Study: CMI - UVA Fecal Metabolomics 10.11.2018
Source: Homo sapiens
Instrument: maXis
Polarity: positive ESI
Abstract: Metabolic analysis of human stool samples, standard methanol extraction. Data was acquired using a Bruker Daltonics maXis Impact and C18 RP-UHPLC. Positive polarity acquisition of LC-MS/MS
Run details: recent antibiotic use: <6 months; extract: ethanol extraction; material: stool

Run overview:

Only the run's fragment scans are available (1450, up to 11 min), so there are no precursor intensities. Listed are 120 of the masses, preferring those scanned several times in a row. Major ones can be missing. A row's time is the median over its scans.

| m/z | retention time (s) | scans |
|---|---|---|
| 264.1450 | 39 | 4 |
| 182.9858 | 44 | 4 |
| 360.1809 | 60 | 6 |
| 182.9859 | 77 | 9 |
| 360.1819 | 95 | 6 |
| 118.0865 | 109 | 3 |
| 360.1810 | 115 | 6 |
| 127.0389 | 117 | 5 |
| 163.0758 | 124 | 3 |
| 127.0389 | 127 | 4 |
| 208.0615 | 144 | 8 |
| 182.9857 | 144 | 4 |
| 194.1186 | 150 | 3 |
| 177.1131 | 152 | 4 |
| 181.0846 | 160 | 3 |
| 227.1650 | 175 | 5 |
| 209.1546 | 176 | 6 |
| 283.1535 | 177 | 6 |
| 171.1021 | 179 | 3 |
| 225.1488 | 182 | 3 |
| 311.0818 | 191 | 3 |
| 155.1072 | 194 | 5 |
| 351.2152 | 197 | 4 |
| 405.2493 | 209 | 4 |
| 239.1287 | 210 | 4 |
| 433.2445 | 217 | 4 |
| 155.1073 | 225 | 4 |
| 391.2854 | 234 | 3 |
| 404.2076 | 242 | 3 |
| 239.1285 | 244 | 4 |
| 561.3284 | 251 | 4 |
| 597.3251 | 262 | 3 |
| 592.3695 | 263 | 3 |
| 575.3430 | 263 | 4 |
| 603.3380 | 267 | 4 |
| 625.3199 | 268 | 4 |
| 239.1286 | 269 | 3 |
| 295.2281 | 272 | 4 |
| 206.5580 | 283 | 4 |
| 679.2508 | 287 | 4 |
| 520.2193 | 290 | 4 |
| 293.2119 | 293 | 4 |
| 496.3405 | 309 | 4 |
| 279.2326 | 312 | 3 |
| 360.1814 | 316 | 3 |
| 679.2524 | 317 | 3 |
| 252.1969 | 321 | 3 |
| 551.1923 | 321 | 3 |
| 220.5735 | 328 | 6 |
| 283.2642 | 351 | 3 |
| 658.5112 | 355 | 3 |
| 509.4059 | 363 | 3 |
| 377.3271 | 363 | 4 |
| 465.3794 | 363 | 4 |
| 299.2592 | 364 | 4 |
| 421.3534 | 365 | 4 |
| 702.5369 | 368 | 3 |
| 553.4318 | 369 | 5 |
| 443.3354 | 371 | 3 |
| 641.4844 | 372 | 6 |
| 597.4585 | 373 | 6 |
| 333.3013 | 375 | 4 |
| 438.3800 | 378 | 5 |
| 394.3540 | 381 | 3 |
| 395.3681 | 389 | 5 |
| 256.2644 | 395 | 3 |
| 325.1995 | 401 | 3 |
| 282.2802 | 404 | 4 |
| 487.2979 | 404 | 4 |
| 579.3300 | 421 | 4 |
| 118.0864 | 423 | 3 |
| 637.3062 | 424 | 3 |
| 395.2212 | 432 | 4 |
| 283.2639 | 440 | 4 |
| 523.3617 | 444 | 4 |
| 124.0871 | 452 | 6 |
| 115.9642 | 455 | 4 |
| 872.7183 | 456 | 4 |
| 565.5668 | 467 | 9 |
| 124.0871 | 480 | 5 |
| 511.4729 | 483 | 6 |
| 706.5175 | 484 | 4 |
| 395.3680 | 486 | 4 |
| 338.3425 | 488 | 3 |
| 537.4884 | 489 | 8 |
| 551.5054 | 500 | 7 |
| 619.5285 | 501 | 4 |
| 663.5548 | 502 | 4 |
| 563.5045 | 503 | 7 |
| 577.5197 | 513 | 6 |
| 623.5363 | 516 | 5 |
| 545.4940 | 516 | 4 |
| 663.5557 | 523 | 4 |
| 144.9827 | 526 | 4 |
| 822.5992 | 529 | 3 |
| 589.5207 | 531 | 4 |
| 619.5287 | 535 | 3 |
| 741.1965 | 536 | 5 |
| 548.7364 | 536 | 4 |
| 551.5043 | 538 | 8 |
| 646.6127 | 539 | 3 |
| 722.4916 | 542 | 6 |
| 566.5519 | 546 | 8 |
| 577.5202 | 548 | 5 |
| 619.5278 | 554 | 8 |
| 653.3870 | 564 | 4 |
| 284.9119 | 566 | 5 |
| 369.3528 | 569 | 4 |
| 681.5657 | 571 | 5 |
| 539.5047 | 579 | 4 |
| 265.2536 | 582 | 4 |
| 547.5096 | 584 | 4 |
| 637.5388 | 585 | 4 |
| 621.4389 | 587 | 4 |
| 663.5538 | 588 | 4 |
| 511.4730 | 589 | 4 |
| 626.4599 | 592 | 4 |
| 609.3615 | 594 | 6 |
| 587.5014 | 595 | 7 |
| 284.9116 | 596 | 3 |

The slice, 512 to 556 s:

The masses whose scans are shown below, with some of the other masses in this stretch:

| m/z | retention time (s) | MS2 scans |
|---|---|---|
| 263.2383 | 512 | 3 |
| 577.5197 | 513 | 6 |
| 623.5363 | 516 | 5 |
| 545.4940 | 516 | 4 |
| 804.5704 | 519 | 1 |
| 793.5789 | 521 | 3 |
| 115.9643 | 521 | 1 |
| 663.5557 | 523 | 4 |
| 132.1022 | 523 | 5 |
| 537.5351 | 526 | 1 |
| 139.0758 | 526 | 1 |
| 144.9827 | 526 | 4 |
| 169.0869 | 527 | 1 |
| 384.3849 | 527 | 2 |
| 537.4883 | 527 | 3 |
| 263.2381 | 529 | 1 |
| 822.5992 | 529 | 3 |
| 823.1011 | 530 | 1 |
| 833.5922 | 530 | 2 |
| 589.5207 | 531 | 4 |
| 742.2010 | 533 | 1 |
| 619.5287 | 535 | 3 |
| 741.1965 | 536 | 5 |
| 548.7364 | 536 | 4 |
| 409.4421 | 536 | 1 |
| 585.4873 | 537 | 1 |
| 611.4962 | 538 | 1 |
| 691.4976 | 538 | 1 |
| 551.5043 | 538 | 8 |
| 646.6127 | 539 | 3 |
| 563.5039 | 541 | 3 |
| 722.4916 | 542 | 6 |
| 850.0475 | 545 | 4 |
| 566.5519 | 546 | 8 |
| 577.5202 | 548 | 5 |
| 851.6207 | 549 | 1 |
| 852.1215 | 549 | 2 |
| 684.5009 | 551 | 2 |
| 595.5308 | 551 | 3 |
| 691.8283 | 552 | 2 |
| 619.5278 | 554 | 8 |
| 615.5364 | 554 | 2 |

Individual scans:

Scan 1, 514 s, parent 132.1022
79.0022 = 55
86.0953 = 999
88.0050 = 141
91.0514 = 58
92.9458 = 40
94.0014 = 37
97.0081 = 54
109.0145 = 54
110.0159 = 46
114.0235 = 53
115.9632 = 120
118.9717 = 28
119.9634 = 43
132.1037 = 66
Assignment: The ion is C6H14NO2+. This scan alone may not settle the call.

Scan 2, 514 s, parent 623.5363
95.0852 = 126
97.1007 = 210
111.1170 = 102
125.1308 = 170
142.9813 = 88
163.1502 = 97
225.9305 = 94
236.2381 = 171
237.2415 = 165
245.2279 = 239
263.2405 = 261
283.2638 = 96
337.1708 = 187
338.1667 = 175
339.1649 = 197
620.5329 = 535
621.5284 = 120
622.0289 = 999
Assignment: Fragments with one fitting formula: 111.1170 C8H15+, 95.0852 C7H11+.

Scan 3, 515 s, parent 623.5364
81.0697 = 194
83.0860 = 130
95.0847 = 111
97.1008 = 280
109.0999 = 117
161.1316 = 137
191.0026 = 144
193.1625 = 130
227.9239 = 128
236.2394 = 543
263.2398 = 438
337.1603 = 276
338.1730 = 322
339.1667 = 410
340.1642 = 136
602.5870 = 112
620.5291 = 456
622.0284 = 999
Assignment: Fragments with one fitting formula: 97.1008 C7H13+, 83.0860 C6H11+, 81.0697 C6H9+.

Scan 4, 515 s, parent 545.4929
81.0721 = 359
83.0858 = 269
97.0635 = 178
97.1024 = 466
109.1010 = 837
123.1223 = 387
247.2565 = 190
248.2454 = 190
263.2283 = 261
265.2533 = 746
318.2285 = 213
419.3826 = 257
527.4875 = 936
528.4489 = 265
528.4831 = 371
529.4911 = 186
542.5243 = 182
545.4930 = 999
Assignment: Fragments with one fitting formula: 109.1010 C8H13+, 83.0858 C6H11+.

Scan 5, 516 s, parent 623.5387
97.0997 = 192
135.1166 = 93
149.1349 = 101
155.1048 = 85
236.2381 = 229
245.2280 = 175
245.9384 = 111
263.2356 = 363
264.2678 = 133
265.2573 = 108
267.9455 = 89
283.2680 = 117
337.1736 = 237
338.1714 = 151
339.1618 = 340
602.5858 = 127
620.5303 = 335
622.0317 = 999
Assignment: Fragments with one fitting formula: 135.1166 C10H15+.

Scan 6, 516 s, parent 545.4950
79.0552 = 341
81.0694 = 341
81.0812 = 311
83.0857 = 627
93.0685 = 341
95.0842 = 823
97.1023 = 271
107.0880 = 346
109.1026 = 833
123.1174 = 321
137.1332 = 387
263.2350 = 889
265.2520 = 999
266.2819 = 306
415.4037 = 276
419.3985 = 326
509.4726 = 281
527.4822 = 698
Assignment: Ion formula probably C36H65O3+.

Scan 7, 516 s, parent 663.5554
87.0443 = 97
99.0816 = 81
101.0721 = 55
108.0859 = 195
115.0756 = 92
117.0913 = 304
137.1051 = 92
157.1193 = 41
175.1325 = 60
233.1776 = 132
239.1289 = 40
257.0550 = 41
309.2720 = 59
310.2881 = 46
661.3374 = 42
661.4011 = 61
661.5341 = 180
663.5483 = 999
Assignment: Fragments with one fitting formula: 117.0913 C6H13O2+, 115.0756 C6H11O2+, 87.0443 C4H7O2+.

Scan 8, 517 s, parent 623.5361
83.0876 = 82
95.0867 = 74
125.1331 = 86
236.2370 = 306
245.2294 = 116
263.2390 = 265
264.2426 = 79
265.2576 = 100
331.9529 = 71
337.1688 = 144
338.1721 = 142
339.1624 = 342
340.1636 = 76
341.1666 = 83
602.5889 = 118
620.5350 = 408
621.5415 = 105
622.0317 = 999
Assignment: Fragments with one fitting formula: 125.1331 C9H17+.

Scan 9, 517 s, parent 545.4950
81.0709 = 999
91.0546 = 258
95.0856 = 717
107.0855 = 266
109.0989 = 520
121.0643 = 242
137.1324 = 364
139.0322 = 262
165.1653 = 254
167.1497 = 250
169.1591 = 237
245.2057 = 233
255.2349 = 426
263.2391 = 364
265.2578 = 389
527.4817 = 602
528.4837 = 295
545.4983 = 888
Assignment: Fragments with one fitting formula: 169.1591 C11H21O+, 137.1324 C10H17+, 107.0855 C8H11+, 95.0856 C7H11+, 91.0546 C7H7+.

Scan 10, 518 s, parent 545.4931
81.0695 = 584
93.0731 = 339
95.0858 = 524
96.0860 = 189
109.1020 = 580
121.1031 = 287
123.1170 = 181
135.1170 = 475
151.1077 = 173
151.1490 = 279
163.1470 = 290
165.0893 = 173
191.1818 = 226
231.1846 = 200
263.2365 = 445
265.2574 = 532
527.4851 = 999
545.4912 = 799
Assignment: Ranked ion formulas (unconfirmed): C36H65O3+, score 0.93. Top candidate: [M+H]+ of C36H64O3. If C36H65O3+: fragments: 527.4851 C36H63O2+, 263.2365 C18H31O+, 151.1490 C11H19+, 135.1170 C10H15+, 123.1170 C9H15+, 109.1020 C8H13+, 95.0858 C7H11+, 81.0695 C6H9+.

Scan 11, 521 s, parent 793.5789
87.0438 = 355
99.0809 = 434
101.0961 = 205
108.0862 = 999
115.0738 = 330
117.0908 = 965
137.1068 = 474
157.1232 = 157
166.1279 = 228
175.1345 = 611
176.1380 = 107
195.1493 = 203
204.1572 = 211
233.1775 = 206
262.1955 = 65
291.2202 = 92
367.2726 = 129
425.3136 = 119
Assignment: Fragments with one fitting formula: 157.1232 C9H17O2+, 101.0961 C6H13O+, 99.0809 C6H11O+, 87.0438 C4H7O2+.

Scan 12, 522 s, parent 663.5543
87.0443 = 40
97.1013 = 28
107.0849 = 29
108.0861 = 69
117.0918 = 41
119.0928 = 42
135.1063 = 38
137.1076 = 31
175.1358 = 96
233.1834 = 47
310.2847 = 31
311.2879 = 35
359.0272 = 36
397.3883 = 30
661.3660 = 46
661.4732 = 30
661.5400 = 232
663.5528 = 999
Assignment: Fragments with one fitting formula: 137.1076 C8H13N2+, 117.0918 C6H13O2+, 97.1013 C7H13+, 87.0443 C4H7O2+.

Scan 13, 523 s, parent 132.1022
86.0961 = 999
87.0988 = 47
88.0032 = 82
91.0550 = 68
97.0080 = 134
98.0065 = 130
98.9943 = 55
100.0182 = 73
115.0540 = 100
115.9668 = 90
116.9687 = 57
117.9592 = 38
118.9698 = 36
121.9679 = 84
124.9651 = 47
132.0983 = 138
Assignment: C6H14NO2+; most likely C6H13NO2 as [M+H]+. No structure assigned. Confidence 0.93. Likely class: Carboxylic acids and derivatives. This scan alone may not settle the call.
Ranked candidates for C6H13NO2 [M+H]+: Leucine, CC(C)CC(N)C(=O)O (12%) | Isoleucine, CCC(C)C(N)C(=O)O (6%) | Norleucine, CCCCC(N)C(=O)O (4%) | not listed (78%)
Peaks: 86.0961 = C5H12N+ (CH2O2 lost)

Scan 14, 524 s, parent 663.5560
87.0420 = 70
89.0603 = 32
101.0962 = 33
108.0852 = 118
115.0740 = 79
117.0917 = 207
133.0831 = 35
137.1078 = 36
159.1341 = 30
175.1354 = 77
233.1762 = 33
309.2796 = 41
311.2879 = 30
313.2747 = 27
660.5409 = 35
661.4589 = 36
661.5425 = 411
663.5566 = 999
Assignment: Fragments with one fitting formula: 137.1078 C8H13N2+, 117.0917 C6H13O2+, 101.0962 C6H13O+, 89.0603 C4H9O2+.

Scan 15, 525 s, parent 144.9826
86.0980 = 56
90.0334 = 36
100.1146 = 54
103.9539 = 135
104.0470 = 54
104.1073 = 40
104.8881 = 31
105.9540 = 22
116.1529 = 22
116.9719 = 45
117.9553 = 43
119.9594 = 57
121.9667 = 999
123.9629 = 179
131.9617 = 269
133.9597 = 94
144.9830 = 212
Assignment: Reads as inorganic or metal-containing ion. Confidence 0.80.

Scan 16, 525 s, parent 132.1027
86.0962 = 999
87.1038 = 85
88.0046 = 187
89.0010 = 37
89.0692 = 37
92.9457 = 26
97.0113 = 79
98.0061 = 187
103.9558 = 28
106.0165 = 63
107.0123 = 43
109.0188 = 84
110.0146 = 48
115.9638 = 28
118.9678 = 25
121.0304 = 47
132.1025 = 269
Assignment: C6H14NO2+; most likely C6H13NO2 as [M+H]+. No structure assigned. Confidence 0.96. Likely class: Carboxylic acids and derivatives.
Ranked candidates for C6H13NO2 [M+H]+: Leucine, CC(C)CC(N)C(=O)O (13%) | Isoleucine, CCC(C)C(N)C(=O)O (6%) | Norleucine, CCCCC(N)C(=O)O (4%) | not listed (77%)
Peaks: 132.1025 = precursor | 86.0962 = C5H12N+ (CH2O2 lost)

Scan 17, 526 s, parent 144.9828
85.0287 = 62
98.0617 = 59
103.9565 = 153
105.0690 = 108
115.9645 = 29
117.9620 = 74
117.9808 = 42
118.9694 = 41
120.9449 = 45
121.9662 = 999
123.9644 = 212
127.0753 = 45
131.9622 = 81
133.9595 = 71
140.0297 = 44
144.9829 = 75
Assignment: Reads as inorganic or metal-containing ion. Confidence 0.80.

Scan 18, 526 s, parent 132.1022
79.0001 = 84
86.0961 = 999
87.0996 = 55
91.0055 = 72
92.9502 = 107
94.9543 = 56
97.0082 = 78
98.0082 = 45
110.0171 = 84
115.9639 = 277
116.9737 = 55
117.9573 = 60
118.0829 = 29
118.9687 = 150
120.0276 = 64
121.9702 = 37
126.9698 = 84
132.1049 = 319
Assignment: C6H14NO2+; most likely C6H13NO2 as [M+H]+. No structure assigned. Confidence 0.93. Likely class: Carboxylic acids and derivatives. This scan alone may not settle the call.
Ranked candidates for C6H13NO2 [M+H]+: Leucine, CC(C)CC(N)C(=O)O (12%) | Isoleucine, CCC(C)C(N)C(=O)O (6%) | Norleucine, CCCCC(N)C(=O)O (4%) | not listed (78%)
Peaks: 86.0961 = C5H12N+ (CH2O2 lost)

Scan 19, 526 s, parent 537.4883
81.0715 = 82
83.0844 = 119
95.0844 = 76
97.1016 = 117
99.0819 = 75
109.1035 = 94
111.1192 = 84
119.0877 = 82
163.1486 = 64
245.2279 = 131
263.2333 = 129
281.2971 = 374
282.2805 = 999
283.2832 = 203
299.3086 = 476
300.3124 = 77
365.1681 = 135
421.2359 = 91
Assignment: Ion formula probably C34H65O4+. This scan alone may not settle the call. Much of the strong signal is not assigned to this ion.

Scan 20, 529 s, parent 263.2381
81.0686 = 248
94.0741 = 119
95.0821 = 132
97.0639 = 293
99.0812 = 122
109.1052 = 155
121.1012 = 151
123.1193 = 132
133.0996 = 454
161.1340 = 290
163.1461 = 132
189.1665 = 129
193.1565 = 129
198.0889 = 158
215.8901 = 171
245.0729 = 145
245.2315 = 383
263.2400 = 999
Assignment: Fragments with one fitting formula: 121.1012 C9H13+, 99.0812 C6H11O+.

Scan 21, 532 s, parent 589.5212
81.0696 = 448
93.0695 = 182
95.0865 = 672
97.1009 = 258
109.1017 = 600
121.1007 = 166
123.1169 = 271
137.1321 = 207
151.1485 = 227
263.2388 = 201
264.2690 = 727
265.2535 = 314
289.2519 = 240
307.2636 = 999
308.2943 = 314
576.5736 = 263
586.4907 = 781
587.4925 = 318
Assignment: The ion is C38H69O4+. Confidence 0.94.
Peaks: 307.2636 = C20H35O2+ | 265.2535 = C18H33O+ | 151.1485 = C11H19+ | 137.1321 = C10H17+ | 123.1169 = C9H15+ | 121.1007 = C9H13+ | 109.1017 = C8H13+ | 97.1009 = C7H13+ | 95.0865 = C7H11+ | 93.0695 = C7H9+ | 81.0696 = C6H9+

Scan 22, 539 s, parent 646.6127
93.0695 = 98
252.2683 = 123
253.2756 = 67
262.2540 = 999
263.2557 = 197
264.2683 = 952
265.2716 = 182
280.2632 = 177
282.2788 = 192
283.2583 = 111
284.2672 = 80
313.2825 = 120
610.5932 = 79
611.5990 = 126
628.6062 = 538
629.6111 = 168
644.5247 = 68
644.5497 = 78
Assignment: [M+H]+ of Cer 42:3;O2, C42H79NO3 (rule-based lipid annotation). Only the total of carbons and double bonds is known.
Peaks: 628.6062 = C42H78NO2+ (H2O lost) | 611.5990 = C42H77NO+• | 610.5932 = C42H76NO+ (2 H2O lost) | 282.2788 = C18H36NO+ | 280.2632 = C18H34NO+ | 264.2683 = C18H34N+ | 262.2540 = C18H32N+ | 252.2683 = C17H34N+ | 93.0695 = C7H9+

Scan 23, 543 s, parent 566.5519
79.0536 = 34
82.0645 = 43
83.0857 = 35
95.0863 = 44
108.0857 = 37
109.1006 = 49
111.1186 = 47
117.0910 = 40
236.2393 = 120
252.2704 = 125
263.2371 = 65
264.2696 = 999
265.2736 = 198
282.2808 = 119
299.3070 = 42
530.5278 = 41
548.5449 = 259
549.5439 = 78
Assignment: [M+H]+ of Cer 18:1;O2/18:0, C36H71NO3 (rule-based lipid annotation). Double-bond positions are not determined.
Peaks: 282.2808 = C18H36NO+ | 264.2696 = C18H34N+ | 263.2371 = C18H31O+ | 109.1006 = C8H13+ | 95.0863 = C7H11+ | 82.0645 = C5H8N+

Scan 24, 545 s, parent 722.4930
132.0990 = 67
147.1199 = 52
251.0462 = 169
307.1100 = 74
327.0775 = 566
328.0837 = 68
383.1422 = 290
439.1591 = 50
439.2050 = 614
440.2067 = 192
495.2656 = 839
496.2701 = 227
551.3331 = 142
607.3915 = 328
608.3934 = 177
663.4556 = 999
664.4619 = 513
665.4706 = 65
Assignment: Ion formula probably C44H69NO5P+. Confidence 0.58.
Peaks: 665.4706 = C42H66O4P+ (C2H3NO lost) | 664.4619 = C42H65O4P+• | 663.4556 = C42H64O4P+ (C2H5NO lost) | 607.3915 = C38H56O4P+ | 495.2656 = C30H40O4P+ | 439.2050 = C26H32O4P+ | 327.0775 = C18H16O4P+ | 307.1100 = C16H20O4P+ | 251.0462 = C12H12O4P+

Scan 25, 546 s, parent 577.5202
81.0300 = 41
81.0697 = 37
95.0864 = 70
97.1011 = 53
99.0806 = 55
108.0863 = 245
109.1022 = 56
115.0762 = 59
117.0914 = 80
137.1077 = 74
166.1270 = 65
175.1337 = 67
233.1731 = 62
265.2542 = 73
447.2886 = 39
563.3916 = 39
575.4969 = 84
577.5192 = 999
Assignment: The ion is C37H69O4+. This scan alone may not settle the call.

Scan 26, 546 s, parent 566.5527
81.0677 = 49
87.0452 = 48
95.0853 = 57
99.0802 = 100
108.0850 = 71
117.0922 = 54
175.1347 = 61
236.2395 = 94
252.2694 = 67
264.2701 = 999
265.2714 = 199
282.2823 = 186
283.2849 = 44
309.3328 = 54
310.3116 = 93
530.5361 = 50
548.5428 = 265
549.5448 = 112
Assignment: C36H72NO3+; most likely C36H71NO3 as [M+H]+. No structure assigned. Confidence 0.93. Likely class: Sphingolipids. This scan alone may not settle the call.
Peaks: 548.5428 = C36H70NO2+ (H2O lost) | 310.3116 = C20H40NO+ | 264.2701 = C18H34N+ | 252.2694 = C17H34N+ | 117.0922 = C6H13O2+ | 99.0802 = C6H11O+ | 95.0853 = C7H11+

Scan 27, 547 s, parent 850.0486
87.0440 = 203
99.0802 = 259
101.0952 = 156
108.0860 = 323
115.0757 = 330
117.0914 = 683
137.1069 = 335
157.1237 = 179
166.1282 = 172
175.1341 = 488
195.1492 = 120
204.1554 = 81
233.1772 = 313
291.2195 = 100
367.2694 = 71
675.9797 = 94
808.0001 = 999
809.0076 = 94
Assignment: Neutral losses: C3H6 to 808.0001. Fragments with one fitting formula: 117.0914 C6H13O2+, 115.0757 C6H11O2+, 87.0440 C4H7O2+.

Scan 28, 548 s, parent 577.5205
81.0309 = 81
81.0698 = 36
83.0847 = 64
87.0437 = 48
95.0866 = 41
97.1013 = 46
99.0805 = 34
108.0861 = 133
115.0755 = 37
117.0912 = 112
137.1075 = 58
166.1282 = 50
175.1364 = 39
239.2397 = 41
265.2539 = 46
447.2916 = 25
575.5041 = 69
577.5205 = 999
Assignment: The ion is C37H69O4+. This scan alone may not settle the call.

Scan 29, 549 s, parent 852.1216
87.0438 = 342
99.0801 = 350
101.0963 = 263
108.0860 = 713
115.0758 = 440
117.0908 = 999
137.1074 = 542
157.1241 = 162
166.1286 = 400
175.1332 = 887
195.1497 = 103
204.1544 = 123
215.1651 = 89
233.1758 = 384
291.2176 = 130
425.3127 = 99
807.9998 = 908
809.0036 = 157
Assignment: Fragments with one fitting formula: 137.1074 C8H13N2+, 115.0758 C6H11O2+, 101.0963 C6H13O+, 87.0438 C4H7O2+.

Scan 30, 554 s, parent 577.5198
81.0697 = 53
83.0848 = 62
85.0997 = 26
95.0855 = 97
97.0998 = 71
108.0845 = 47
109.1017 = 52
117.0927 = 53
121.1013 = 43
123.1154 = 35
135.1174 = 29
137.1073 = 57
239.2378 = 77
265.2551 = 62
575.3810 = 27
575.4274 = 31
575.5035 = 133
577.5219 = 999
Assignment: The ion is C37H69O4+.

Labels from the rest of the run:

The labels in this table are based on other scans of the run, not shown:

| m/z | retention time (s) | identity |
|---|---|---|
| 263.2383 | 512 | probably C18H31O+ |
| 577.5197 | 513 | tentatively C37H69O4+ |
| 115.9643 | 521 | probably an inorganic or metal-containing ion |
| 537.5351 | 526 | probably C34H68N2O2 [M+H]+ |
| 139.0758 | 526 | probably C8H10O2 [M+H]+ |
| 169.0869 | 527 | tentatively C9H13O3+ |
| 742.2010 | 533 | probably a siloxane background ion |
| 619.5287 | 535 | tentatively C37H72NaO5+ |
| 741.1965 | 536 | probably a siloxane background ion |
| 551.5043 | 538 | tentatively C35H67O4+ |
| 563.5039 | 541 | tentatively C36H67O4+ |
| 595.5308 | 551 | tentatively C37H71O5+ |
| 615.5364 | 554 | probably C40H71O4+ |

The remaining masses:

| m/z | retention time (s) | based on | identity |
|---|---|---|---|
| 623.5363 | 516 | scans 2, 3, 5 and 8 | unassigned |
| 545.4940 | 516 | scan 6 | tentatively C36H65O3+ |
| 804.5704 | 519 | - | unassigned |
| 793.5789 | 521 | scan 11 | unassigned |
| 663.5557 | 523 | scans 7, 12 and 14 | unassigned |
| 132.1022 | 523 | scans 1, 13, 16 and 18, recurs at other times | probably C6H13NO2 [M+H]+ (perhaps background, or a peak's tail) |
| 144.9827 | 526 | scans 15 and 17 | probably an inorganic or metal-containing ion |
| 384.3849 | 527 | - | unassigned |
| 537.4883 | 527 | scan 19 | tentatively C34H65O4+ (the spectrum may be mixed) |
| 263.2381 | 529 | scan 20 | unassigned |
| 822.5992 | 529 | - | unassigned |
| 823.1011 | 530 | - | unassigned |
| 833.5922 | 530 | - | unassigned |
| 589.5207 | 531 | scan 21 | C38H69O4+ |
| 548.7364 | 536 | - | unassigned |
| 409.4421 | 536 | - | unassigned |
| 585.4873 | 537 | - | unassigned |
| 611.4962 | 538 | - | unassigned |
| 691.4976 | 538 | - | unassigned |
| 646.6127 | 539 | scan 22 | Cer 42:3;O2, C42H79NO3 [M+H]+ |
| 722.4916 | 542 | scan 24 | tentatively C44H69NO5P+ |
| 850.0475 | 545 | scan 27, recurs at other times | unassigned (perhaps background, or a peak's tail) |
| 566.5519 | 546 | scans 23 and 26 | Cer 18:1;O2/18:0, C36H71NO3 [M+H]+ |
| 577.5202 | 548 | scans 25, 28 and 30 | probably C37H69O4+ |
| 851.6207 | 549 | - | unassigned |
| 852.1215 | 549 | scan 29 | unassigned |
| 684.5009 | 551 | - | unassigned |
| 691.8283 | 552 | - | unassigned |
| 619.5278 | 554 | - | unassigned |